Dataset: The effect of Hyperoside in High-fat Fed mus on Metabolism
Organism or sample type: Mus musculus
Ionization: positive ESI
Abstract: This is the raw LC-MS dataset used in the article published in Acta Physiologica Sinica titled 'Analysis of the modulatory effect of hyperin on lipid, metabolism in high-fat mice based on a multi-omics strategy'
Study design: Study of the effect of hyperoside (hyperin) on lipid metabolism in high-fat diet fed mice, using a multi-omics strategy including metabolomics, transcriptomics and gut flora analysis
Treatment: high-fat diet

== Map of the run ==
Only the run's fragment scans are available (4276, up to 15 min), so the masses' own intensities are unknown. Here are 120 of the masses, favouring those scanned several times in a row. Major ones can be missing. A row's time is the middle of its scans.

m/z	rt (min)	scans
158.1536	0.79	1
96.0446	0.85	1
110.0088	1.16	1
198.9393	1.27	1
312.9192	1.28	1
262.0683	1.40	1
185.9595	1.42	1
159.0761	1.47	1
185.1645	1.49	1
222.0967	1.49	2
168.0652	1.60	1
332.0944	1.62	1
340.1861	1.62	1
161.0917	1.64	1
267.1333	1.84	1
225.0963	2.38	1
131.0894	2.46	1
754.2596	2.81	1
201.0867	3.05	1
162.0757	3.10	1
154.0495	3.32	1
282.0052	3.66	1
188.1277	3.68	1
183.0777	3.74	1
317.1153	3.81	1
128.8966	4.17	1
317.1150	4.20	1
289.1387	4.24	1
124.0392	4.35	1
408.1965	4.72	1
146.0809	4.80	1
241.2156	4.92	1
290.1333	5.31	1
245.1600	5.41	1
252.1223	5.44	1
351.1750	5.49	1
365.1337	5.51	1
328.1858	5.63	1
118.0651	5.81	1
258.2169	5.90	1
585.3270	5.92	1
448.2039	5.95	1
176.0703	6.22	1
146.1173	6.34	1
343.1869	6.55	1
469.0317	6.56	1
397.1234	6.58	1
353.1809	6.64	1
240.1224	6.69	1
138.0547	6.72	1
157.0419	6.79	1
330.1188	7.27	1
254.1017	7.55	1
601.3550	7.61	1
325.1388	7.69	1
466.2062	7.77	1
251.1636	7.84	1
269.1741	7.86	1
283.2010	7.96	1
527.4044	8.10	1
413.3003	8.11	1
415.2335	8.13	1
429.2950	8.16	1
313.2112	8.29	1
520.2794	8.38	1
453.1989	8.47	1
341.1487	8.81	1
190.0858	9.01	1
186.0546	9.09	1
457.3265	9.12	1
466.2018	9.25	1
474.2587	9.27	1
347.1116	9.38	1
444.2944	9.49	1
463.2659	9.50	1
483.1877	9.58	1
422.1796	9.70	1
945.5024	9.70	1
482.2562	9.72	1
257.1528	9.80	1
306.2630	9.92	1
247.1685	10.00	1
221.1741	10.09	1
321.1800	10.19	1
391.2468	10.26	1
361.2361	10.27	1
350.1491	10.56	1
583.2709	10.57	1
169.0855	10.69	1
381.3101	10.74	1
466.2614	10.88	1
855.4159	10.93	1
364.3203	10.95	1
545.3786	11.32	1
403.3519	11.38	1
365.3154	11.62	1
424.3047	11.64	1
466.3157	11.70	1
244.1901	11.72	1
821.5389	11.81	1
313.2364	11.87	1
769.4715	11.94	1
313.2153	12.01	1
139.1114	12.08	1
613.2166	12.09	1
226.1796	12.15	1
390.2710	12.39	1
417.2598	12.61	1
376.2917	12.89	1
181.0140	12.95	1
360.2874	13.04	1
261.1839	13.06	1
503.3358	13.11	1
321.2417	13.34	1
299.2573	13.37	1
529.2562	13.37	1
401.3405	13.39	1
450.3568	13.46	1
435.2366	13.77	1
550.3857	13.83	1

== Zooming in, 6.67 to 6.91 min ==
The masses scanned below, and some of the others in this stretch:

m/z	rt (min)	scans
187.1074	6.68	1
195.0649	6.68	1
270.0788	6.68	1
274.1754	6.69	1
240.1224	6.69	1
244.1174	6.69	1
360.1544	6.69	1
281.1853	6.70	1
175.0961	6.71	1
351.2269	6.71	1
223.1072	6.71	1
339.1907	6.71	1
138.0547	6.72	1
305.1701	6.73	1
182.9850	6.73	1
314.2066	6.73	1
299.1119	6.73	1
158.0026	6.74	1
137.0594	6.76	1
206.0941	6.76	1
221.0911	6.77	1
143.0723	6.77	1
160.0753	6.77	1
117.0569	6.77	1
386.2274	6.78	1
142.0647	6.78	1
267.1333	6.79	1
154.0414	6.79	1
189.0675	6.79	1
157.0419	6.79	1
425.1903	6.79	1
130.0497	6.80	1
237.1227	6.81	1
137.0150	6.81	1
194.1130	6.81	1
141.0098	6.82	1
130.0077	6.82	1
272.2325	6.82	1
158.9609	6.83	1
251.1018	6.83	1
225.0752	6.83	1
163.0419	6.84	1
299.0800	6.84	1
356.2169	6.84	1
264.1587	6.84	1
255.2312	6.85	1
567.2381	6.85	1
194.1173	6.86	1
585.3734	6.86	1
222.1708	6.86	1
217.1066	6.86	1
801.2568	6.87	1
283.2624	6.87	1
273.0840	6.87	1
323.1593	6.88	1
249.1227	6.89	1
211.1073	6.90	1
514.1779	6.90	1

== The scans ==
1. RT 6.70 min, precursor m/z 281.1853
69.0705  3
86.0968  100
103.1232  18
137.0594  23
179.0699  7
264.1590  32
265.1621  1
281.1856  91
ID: Likely formula C15H24N2O3 ([M+H]+, ion C15H25N2O3+). Likely class: Phenols.
Fragment ions:
- 86.0968 = C5H12N+
- 103.1232 = C5H15N2+
- 137.0594 = C8H9O2+
- 179.0699 = C10H11O3+
- 264.1590 = C15H22NO3+
- 281.1856 = precursor
Chance of each structure for C15H24N2O3 [M+H]+:
- COc1cc(CCC(=O)NCCCCCN)ccc1O (in silico): 0.21
- not listed: 0.79

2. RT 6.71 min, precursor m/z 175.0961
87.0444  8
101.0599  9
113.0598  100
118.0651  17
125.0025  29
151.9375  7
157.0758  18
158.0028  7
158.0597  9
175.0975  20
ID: Likely formula C8H14O4 ([M+H]+, ion C8H15O4+).
Fragment ions:
- 87.0444 = C4H7O2+
- 101.0599 = C5H9O2+
- 113.0598 = C6H9O2+
- 175.0975 = precursor
Chance of each structure for C8H14O4 [M+H]+:
- 2-(2-hydroxyethoxy)ethyl 2-methylprop-2-enoate, C=C(C)C(=O)OCCOCCO: 0.28
- 2-(2-hydroxyethoxy)ethyl (E)-but-2-enoate, CC=CC(=O)OCCOCCO: 0.05
- not listed: 0.67

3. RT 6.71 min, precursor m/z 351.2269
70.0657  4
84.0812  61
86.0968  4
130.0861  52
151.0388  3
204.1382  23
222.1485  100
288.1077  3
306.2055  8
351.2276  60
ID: Level 4: C19H30N2O4 | [M+H]+.
Fragment ions:
- 70.0657 = C4H8N+
- 84.0812 = C5H10N+
- 130.0861 = C6H12NO2+
- 204.1382 = C13H18NO+
- 222.1485 = C13H20NO2+
- 306.2055 = C18H28NO3+
- 351.2276 = precursor

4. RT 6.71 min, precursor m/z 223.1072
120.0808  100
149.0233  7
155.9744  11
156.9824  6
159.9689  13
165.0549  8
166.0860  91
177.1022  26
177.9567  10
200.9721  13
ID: Level 3: C11H14N2O3 | [M+H]+ | Glycyl-L-phenylalanine or isomer | NCC(=O)NC(Cc1ccccc1)C(=O)O. Class: Carboxylic acids and derivatives.
Fragment ions:
- 120.0808 = C8H10N+
- 165.0549 = C9H9O3+
- 166.0860 = C9H12NO2+
- 177.1022 = C10H13N2O+

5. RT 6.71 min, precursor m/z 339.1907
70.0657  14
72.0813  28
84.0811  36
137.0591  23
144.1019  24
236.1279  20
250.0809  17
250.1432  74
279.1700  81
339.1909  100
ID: Neutral losses: C2H4O2 to 279.1700. Low-mass fragments fit 144.1019 C7H14NO2+, 84.0811 C5H10N+. Ranked ion formulas (unconfirmed): C17H27N2O5+, score 0.36. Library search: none.

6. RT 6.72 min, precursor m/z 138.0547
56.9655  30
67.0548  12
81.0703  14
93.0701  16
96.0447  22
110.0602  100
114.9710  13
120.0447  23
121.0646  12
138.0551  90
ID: The ion is C7H8NO2+.
Fragment ions:
- 67.0548 = C5H7+
- 96.0447 = C5H6NO+
- 110.0602 = C6H8NO+
- 120.0447 = C7H6NO+
- 138.0551 = precursor

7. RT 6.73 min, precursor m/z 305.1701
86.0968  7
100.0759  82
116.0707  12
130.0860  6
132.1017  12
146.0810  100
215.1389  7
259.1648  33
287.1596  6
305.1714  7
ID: Likely formula C13H24N2O6 ([M+H]+, ion C13H25N2O6+).
Fragment ions:
- 86.0968 = C5H12N+
- 100.0759 = C5H10NO+
- 116.0707 = C5H10NO2+
- 130.0860 = C6H12NO2+
- 132.1017 = C6H14NO2+
- 146.0810 = C6H12NO3+
- 215.1389 = C10H19N2O3+
- 259.1648 = C12H23N2O4+
- 287.1596 = C13H23N2O5+
- 305.1714 = precursor
Chance of each structure for C13H24N2O6 [M+H]+:
- CCC(C)C(NC(=O)C(NC(C)C(=O)O)C(C)O)C(=O)O (in silico): 0.05
- CCC(C)C(NC(=O)C(C)NC(C(=O)O)C(C)O)C(=O)O (in silico): 0.05
- not listed: 0.90

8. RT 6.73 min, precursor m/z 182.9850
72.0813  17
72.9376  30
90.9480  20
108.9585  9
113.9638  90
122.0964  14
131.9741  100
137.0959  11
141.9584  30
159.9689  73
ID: No confident formula. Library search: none.

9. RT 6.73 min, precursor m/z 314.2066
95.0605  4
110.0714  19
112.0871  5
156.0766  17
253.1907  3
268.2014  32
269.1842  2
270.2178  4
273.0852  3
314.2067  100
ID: Level 3: related to the [M+H]+ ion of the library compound, CCCCCCCCC(=O)NC(Cc1c[nH]cn1)C(=O)O, with +H2O (+18.0106 Da). (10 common, 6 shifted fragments) That gives C15H28N3O4+. Likely change: water added: a hydrated form, or a less dehydrated ion of the same compound. The scaffold is a hypothesis.
Fragment ions:
- 95.0605 = C5H7N2+
- 110.0714 = C5H8N3+
- 112.0871 = C5H10N3+
- 156.0766 = C6H10N3O2+
- 253.1907 = C14H25N2O2+
- 268.2014 = C14H26N3O2+
- 270.2178 = C14H28N3O2+
- 314.2067 = precursor

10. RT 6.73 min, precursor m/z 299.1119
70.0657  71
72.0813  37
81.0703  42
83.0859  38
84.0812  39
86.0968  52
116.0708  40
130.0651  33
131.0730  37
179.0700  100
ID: Low-mass fragments fit 130.0651 C9H8N+, 116.0708 C5H10NO2+, 86.0968 C5H12N+, 84.0812 C5H10N+, 83.0859 C6H11+, 81.0703 C6H9+. No confident formula. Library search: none.

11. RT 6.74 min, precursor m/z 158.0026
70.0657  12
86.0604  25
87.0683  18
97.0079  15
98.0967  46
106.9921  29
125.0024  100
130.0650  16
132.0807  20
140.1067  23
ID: No confident formula. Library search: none.

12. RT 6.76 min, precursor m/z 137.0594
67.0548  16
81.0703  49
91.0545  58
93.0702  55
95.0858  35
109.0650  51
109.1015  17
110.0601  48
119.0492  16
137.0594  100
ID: Neutral losses: H2O to 119.0492, CO to 109.0650, CO2 to 93.0702, CH2O2 to 91.0545. Ranked ion formulas (unconfirmed): C8H9O2+, score 0.94. If C8H9O2+: assigned ions: 119.0492 C8H7O+, 109.0650 C7H9O+, 93.0702 C7H9+, 91.0545 C7H7+, 81.0703 C6H9+, 67.0548 C5H7+. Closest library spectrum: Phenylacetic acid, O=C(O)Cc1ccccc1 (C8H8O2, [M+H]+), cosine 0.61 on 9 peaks; too weak to name it.

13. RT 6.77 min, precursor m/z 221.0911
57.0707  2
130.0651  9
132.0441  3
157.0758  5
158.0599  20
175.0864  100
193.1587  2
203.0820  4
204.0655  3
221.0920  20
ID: Likely formula C11H12N2O3 ([M+H]+, ion C11H13N2O3+). Likely class: Indoles and derivatives.
Fragment ions:
- 130.0651 = C9H8N+
- 157.0758 = C10H9N2+
- 158.0599 = C10H8NO+
- 175.0864 = C10H11N2O+
- 221.0920 = precursor
Chance of each structure for C11H12N2O3 [M+H]+:
- Oxindolylalanine, NC(CC1C(=O)Nc2ccccc21)C(=O)O: 0.38
- O=C(O)C1CC2c3ccccc3NOC2N1: 0.04
- 2-(3-amino-2-oxo-3,4-dihydro-1H-quinolin-4-yl)acetic acid, NC1C(=O)Nc2ccccc2C1CC(=O)O: 0.04
- O=C(O)C1CC2(O)c3ccccc3NC2N1: 0.03
- not listed: 0.51

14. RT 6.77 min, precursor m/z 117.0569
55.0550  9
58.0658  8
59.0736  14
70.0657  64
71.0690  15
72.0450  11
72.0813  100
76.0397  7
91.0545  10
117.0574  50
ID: No confident formula. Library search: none.

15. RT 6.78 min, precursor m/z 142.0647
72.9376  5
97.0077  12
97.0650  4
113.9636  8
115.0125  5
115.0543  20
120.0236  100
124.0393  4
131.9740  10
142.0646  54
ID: The ion is C10H8N+. This ion alone may not settle the call.

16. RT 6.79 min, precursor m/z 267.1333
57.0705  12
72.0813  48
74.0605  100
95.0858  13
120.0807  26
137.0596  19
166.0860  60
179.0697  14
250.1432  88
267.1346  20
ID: Likely H-Thr-Phe-OH, CC(O)C(N)C(=O)NC(Cc1ccccc1)C(=O)O or a close isomer (C13H18N2O4, [M+H]+). Likely class: Carboxylic acids and derivatives.
Fragment ions:
- 57.0705 = C4H9+
- 72.0813 = C4H10N+
- 74.0605 = C3H8NO+
- 95.0858 = C7H11+
- 120.0807 = C8H10N+
- 137.0596 = C8H9O2+
- 166.0860 = C9H12NO2+
- 179.0697 = C10H11O3+
- 267.1346 = precursor

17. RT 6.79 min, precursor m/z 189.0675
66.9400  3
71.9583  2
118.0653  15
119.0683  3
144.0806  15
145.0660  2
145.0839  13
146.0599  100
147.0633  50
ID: Low-mass fragments fit 118.0653 C8H8N+. No confident formula. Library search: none.

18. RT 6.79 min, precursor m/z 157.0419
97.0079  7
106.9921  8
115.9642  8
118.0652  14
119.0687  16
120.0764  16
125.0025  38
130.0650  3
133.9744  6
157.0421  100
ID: No confident formula. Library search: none.

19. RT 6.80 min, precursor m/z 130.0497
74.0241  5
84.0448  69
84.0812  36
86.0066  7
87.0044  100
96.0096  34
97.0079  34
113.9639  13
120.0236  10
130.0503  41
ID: Likely formula C5H7NO3 ([M+H]+, ion C5H8NO3+).

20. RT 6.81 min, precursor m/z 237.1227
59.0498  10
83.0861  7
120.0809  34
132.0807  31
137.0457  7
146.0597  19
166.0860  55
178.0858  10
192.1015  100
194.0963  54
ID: Likely formula C12H16N2O3 ([M+H]+, ion C12H17N2O3+).
Fragment ions:
- 59.0498 = C3H7O+
- 83.0861 = C6H11+
- 120.0809 = C8H10N+
- 132.0807 = C9H10N+
- 146.0597 = C9H8NO+
- 166.0860 = C9H12NO2+
- 178.0858 = C10H12NO2+
- 192.1015 = C11H14NO2+
Chance of each structure for C12H16N2O3 [M+H]+:
- Ala-phe, CC(N)C(=O)NC(Cc1ccccc1)C(=O)O: 0.07
- beta-Ala-Phe, NCCC(=O)NC(Cc1ccccc1)C(=O)O: 0.03
- not listed: 0.90

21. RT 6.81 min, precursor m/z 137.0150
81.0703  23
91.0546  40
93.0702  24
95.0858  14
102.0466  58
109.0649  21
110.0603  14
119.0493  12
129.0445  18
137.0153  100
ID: The ion is C8H6Cl+. This ion alone may not settle the call.

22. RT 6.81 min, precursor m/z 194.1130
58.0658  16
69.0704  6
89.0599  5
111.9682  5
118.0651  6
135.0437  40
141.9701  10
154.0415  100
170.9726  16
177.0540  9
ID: Low-mass fragments fit 89.0599 C4H9O2+. No confident formula. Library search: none.

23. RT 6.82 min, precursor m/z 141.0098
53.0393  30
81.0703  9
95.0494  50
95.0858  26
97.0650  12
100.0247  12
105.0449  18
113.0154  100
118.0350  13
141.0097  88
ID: Likely formula C7H5ClO ([M+H]+, ion C7H6ClO+).

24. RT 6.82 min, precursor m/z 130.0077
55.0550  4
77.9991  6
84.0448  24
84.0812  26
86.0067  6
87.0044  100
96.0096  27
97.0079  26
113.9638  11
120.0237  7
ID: No confident formula. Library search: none.

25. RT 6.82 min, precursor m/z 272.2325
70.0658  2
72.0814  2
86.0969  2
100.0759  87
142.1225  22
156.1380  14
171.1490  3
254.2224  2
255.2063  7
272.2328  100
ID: Likely formula C14H29N3O2 ([M+H]+, ion C14H30N3O2+).
Fragment ions:
- 100.0759 = C5H10NO+
- 142.1225 = C8H16NO+
- 156.1380 = C9H18NO+
- 255.2063 = C14H27N2O2+
- 272.2328 = precursor
Chance of each structure for C14H29N3O2 [M+H]+:
- CCCCC(=O)NCCCCNCCCNC(C)=O (in silico): 0.16
- CCCCC(=O)NCCCNCCCCNC(C)=O (in silico): 0.05
- not listed: 0.79

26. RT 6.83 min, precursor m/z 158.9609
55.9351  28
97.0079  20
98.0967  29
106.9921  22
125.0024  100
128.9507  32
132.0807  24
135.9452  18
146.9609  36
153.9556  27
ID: Reads as iron adduct ion (FeC3H5NO3+).

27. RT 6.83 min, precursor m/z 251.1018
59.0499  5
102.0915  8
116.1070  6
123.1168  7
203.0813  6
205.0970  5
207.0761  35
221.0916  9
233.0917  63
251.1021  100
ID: The ion is C12H15N2O4+.
Fragment ions:
- 59.0499 = C3H7O+
- 123.1168 = C9H15+
- 203.0813 = C11H11N2O2+
- 205.0970 = C11H13N2O2+
- 207.0761 = C10H11N2O3+
- 221.0916 = C11H13N2O3+
- 233.0917 = C12H13N2O3+
- 251.1021 = precursor

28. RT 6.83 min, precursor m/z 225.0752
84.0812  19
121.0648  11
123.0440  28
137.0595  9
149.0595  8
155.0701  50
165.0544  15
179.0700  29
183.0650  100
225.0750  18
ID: Level 4: C11H12O5 | [M+H]+.
Fragment ions:
- 121.0648 = C8H9O+
- 123.0440 = C7H7O2+
- 137.0595 = C8H9O2+
- 149.0595 = C9H9O2+
- 155.0701 = C8H11O3+
- 165.0544 = C9H9O3+
- 179.0700 = C10H11O3+
- 183.0650 = C9H11O4+
- 225.0750 = precursor

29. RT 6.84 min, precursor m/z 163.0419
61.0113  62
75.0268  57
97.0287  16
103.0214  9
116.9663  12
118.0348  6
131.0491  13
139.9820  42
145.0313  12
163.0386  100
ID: Neutral losses: H2O to 145.0313, C2H4O2 to 103.0214. No confident formula. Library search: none.

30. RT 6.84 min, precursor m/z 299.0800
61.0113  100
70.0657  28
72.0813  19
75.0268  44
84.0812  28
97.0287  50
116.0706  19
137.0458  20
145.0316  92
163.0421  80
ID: Likely 5'-Methylthioinosine, CSCC1OC(n2cnc3c(=O)[nH]cnc32)C(O)C1O (C11H14N4O4S, [M+H]+).
Fragment ions:
- 61.0113 = C2H5S+
- 70.0657 = C4H8N+
- 72.0813 = C4H10N+
- 75.0268 = C3H7S+
- 84.0812 = C5H10N+
- 97.0287 = C5H5O2+
- 116.0706 = C5H10NO2+
- 137.0458 = C5H5N4O+ (*n1cnc2c(=O)[nH]cnc21)
- 145.0316 = C6H9O2S+
- 163.0421 = C6H11O3S+ (*C1OC(CSC)C(O)C1O)
Chance of each structure for C11H14N4O4S [M+H]+:
- 5'-Methylthioinosine, CSCC1OC(n2cnc3c(=O)[nH]cnc32)C(O)C1O: 0.74
- not listed: 0.26

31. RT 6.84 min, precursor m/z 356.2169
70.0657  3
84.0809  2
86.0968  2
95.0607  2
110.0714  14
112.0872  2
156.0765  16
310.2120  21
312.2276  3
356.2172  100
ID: Best formula C17H29N3O5 as [M+H]+; not identified further.
Fragment ions:
- 70.0657 = C4H8N+
- 84.0809 = C5H10N+
- 86.0968 = C5H12N+
- 95.0607 = C5H7N2+
- 110.0714 = C5H8N3+
- 112.0872 = C5H10N3+
- 156.0765 = C6H10N3O2+
- 310.2120 = C16H28N3O3+
- 312.2276 = C16H30N3O3+
- 356.2172 = precursor

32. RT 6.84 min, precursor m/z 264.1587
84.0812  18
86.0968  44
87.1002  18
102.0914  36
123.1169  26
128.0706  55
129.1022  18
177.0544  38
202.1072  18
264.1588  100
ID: Likely formula C15H21NO3 ([M+H]+, ion C15H22NO3+).
Fragment ions:
- 84.0812 = C5H10N+
- 86.0968 = C5H12N+
- 102.0914 = C5H12NO+
- 123.1169 = C9H15+
- 128.0706 = C6H10NO2+
- 177.0544 = C10H9O3+
- 264.1588 = precursor

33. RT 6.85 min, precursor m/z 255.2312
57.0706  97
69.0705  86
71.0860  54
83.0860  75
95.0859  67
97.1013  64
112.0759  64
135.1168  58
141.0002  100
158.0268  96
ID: Low-mass fragments fit 97.1013 C7H13+, 95.0859 C7H11+, 83.0860 C6H11+. No confident formula. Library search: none.

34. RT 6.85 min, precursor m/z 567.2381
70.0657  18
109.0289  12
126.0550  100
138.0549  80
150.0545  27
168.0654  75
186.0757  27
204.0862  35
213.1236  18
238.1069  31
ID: Likely formula C23H38N2O14 ([M+H]+, ion C23H39N2O14+). Likely class: Organooxygen compounds.
Fragment ions:
- 70.0657 = C4H8N+
- 109.0289 = C6H5O2+
- 126.0550 = C6H8NO2+
- 138.0549 = C7H8NO2+
- 150.0545 = C8H8NO2+
- 168.0654 = C8H10NO3+
- 186.0757 = C8H12NO4+
- 204.0862 = C8H14NO5+
- 213.1236 = C10H17N2O3+
- 238.1069 = C12H16NO4+
Chance of each structure for C23H38N2O14 [M+H]+:
- CCCC(=O)OCC1OC(O)C(NC(C)=O)C(OC(C)C(=O)O)C1OC1OC(CO)C(O)C(O)C1NC(C)=O (in silico): 0.15
- not listed: 0.85

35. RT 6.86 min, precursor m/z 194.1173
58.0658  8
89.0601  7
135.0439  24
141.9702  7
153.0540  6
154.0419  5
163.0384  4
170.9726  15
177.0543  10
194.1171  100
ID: Likely formula C11H15NO2 ([M+H]+, ion C11H16NO2+).

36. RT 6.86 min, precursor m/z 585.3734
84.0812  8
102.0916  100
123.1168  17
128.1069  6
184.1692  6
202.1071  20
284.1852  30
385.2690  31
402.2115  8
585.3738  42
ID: Tentative composition C30H53N2O9+.
Fragment ions:
- 84.0812 = C5H10N+
- 102.0916 = C5H12NO+
- 123.1168 = C9H15+
- 128.1069 = C7H14NO+
- 184.1692 = C11H22NO+
- 202.1071 = C9H16NO4+
- 284.1852 = C15H26NO4+
- 385.2690 = C20H37N2O5+
- 402.2115 = C19H32NO8+
- 585.3738 = precursor
Chance of each structure for C30H52N2O9 [M+H]+:
- CC1(C)CC(OC(=O)CCC(=O)OC2CC(C)(C)N(CCOC(=O)CCC(=O)O)C(C)(C)C2)CC(C)(C)N1CCO (in silico): 0.10
- not listed: 0.90

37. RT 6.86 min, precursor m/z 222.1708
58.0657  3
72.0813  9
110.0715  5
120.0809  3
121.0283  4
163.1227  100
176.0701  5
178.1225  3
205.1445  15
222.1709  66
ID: Likely formula C11H19N5 ([M+H]+, ion C11H20N5+).
Fragment ions:
- 72.0813 = C4H10N+
- 110.0715 = C5H8N3+
- 163.1227 = C10H15N2+
- 205.1445 = C11H17N4+
- 222.1709 = precursor

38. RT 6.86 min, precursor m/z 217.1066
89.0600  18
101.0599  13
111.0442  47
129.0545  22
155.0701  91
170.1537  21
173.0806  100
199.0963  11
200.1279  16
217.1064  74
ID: Tentatively Lactone G (AA-DEG), O=C1CCCCC(=O)OCCOCCO1 or a related isomer (C10H16O5, [M+H]+).
Fragment ions:
- 89.0600 = C4H9O2+
- 101.0599 = C5H9O2+
- 111.0442 = C6H7O2+
- 129.0545 = C6H9O3+
- 155.0701 = C8H11O3+
- 173.0806 = C8H13O4+
- 199.0963 = C10H15O4+
- 217.1064 = precursor
Chance of each structure for C10H16O5 [M+H]+:
- Lactone G (AA-DEG), O=C1CCCCC(=O)OCCOCCO1: 0.30
- not listed: 0.70

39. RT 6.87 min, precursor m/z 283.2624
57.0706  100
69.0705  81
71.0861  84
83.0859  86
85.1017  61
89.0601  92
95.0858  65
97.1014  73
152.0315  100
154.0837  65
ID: Low-mass fragments fit 97.1014 C7H13+, 95.0858 C7H11+, 89.0601 C4H9O2+, 83.0859 C6H11+. No confident formula. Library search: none.

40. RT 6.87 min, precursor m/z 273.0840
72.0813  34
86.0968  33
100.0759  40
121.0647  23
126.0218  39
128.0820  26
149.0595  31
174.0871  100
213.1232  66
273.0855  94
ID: The ion is C12H14N2NaO4+. This ion alone may not settle the call.

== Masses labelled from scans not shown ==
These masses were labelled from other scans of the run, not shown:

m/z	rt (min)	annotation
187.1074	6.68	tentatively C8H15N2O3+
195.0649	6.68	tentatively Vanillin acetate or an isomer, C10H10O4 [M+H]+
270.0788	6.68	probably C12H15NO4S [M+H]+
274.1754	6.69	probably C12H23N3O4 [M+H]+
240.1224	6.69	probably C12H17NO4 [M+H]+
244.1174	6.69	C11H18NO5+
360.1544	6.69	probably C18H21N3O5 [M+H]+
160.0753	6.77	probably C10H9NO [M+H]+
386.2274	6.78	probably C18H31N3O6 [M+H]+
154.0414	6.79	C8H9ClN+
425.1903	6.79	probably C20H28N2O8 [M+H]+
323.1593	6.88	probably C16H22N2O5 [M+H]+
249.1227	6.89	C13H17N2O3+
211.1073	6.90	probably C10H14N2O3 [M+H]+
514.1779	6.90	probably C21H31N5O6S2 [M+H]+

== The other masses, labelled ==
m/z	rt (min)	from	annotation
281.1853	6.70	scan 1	probably C15H24N2O3 [M+H]+
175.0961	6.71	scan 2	probably C8H14O4 [M+H]+
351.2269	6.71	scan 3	probably C19H30N2O4 [M+H]+
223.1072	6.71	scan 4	tentatively Glycyl-L-phenylalanine or an isomer, C11H14N2O3 [M+H]+
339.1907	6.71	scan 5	unlabelled
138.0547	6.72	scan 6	C7H8NO2+
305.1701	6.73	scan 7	probably C13H24N2O6 [M+H]+
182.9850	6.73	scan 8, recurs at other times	unlabelled (perhaps background, or a peak's tail)
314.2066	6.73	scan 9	C15H28N3O4+
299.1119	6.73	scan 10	unlabelled
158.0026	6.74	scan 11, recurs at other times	unlabelled (perhaps background, or a peak's tail)
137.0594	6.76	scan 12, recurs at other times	unlabelled (perhaps background, or a peak's tail)
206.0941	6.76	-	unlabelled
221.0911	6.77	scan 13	probably C11H12N2O3 [M+H]+
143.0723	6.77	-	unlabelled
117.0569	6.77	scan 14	unlabelled
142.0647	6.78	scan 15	probably C10H8N+
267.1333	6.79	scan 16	likely H-Thr-Phe-OH or an isomer, C13H18N2O4 [M+H]+
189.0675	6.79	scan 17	unlabelled
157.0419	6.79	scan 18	unlabelled
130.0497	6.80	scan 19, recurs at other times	probably C5H7NO3 [M+H]+ (perhaps background, or a peak's tail)
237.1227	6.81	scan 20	probably C12H16N2O3 [M+H]+
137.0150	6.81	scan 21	probably C8H6Cl+
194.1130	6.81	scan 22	unlabelled
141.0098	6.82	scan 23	probably C7H5ClO [M+H]+
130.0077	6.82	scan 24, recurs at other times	unlabelled (perhaps background, or a peak's tail)
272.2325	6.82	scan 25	probably C14H29N3O2 [M+H]+
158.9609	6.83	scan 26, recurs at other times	probably an iron adduct ion (perhaps background, or a peak's tail)
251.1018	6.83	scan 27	C12H15N2O4+
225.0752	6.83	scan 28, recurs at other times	probably C11H12O5 [M+H]+ (perhaps background, or a peak's tail)
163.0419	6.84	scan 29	unlabelled
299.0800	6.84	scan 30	likely 5'-Methylthioinosine, C11H14N4O4S [M+H]+
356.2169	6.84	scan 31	probably C17H29N3O5 [M+H]+
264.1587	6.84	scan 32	probably C15H21NO3 [M+H]+
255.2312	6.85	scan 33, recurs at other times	unlabelled (perhaps background, or a peak's tail)
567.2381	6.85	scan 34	probably C23H38N2O14 [M+H]+
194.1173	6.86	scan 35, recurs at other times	probably C11H15NO2 [M+H]+ (perhaps background, or a peak's tail)
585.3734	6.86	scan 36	tentatively C30H53N2O9+
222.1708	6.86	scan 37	probably C11H19N5 [M+H]+
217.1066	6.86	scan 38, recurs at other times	tentatively Lactone G (AA-DEG) or an isomer, C10H16O5 [M+H]+, usually a lab contaminant (perhaps background, or a peak's tail)
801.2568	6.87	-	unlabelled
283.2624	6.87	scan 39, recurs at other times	unlabelled (perhaps background, or a peak's tail)
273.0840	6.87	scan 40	probably C12H14N2NaO4+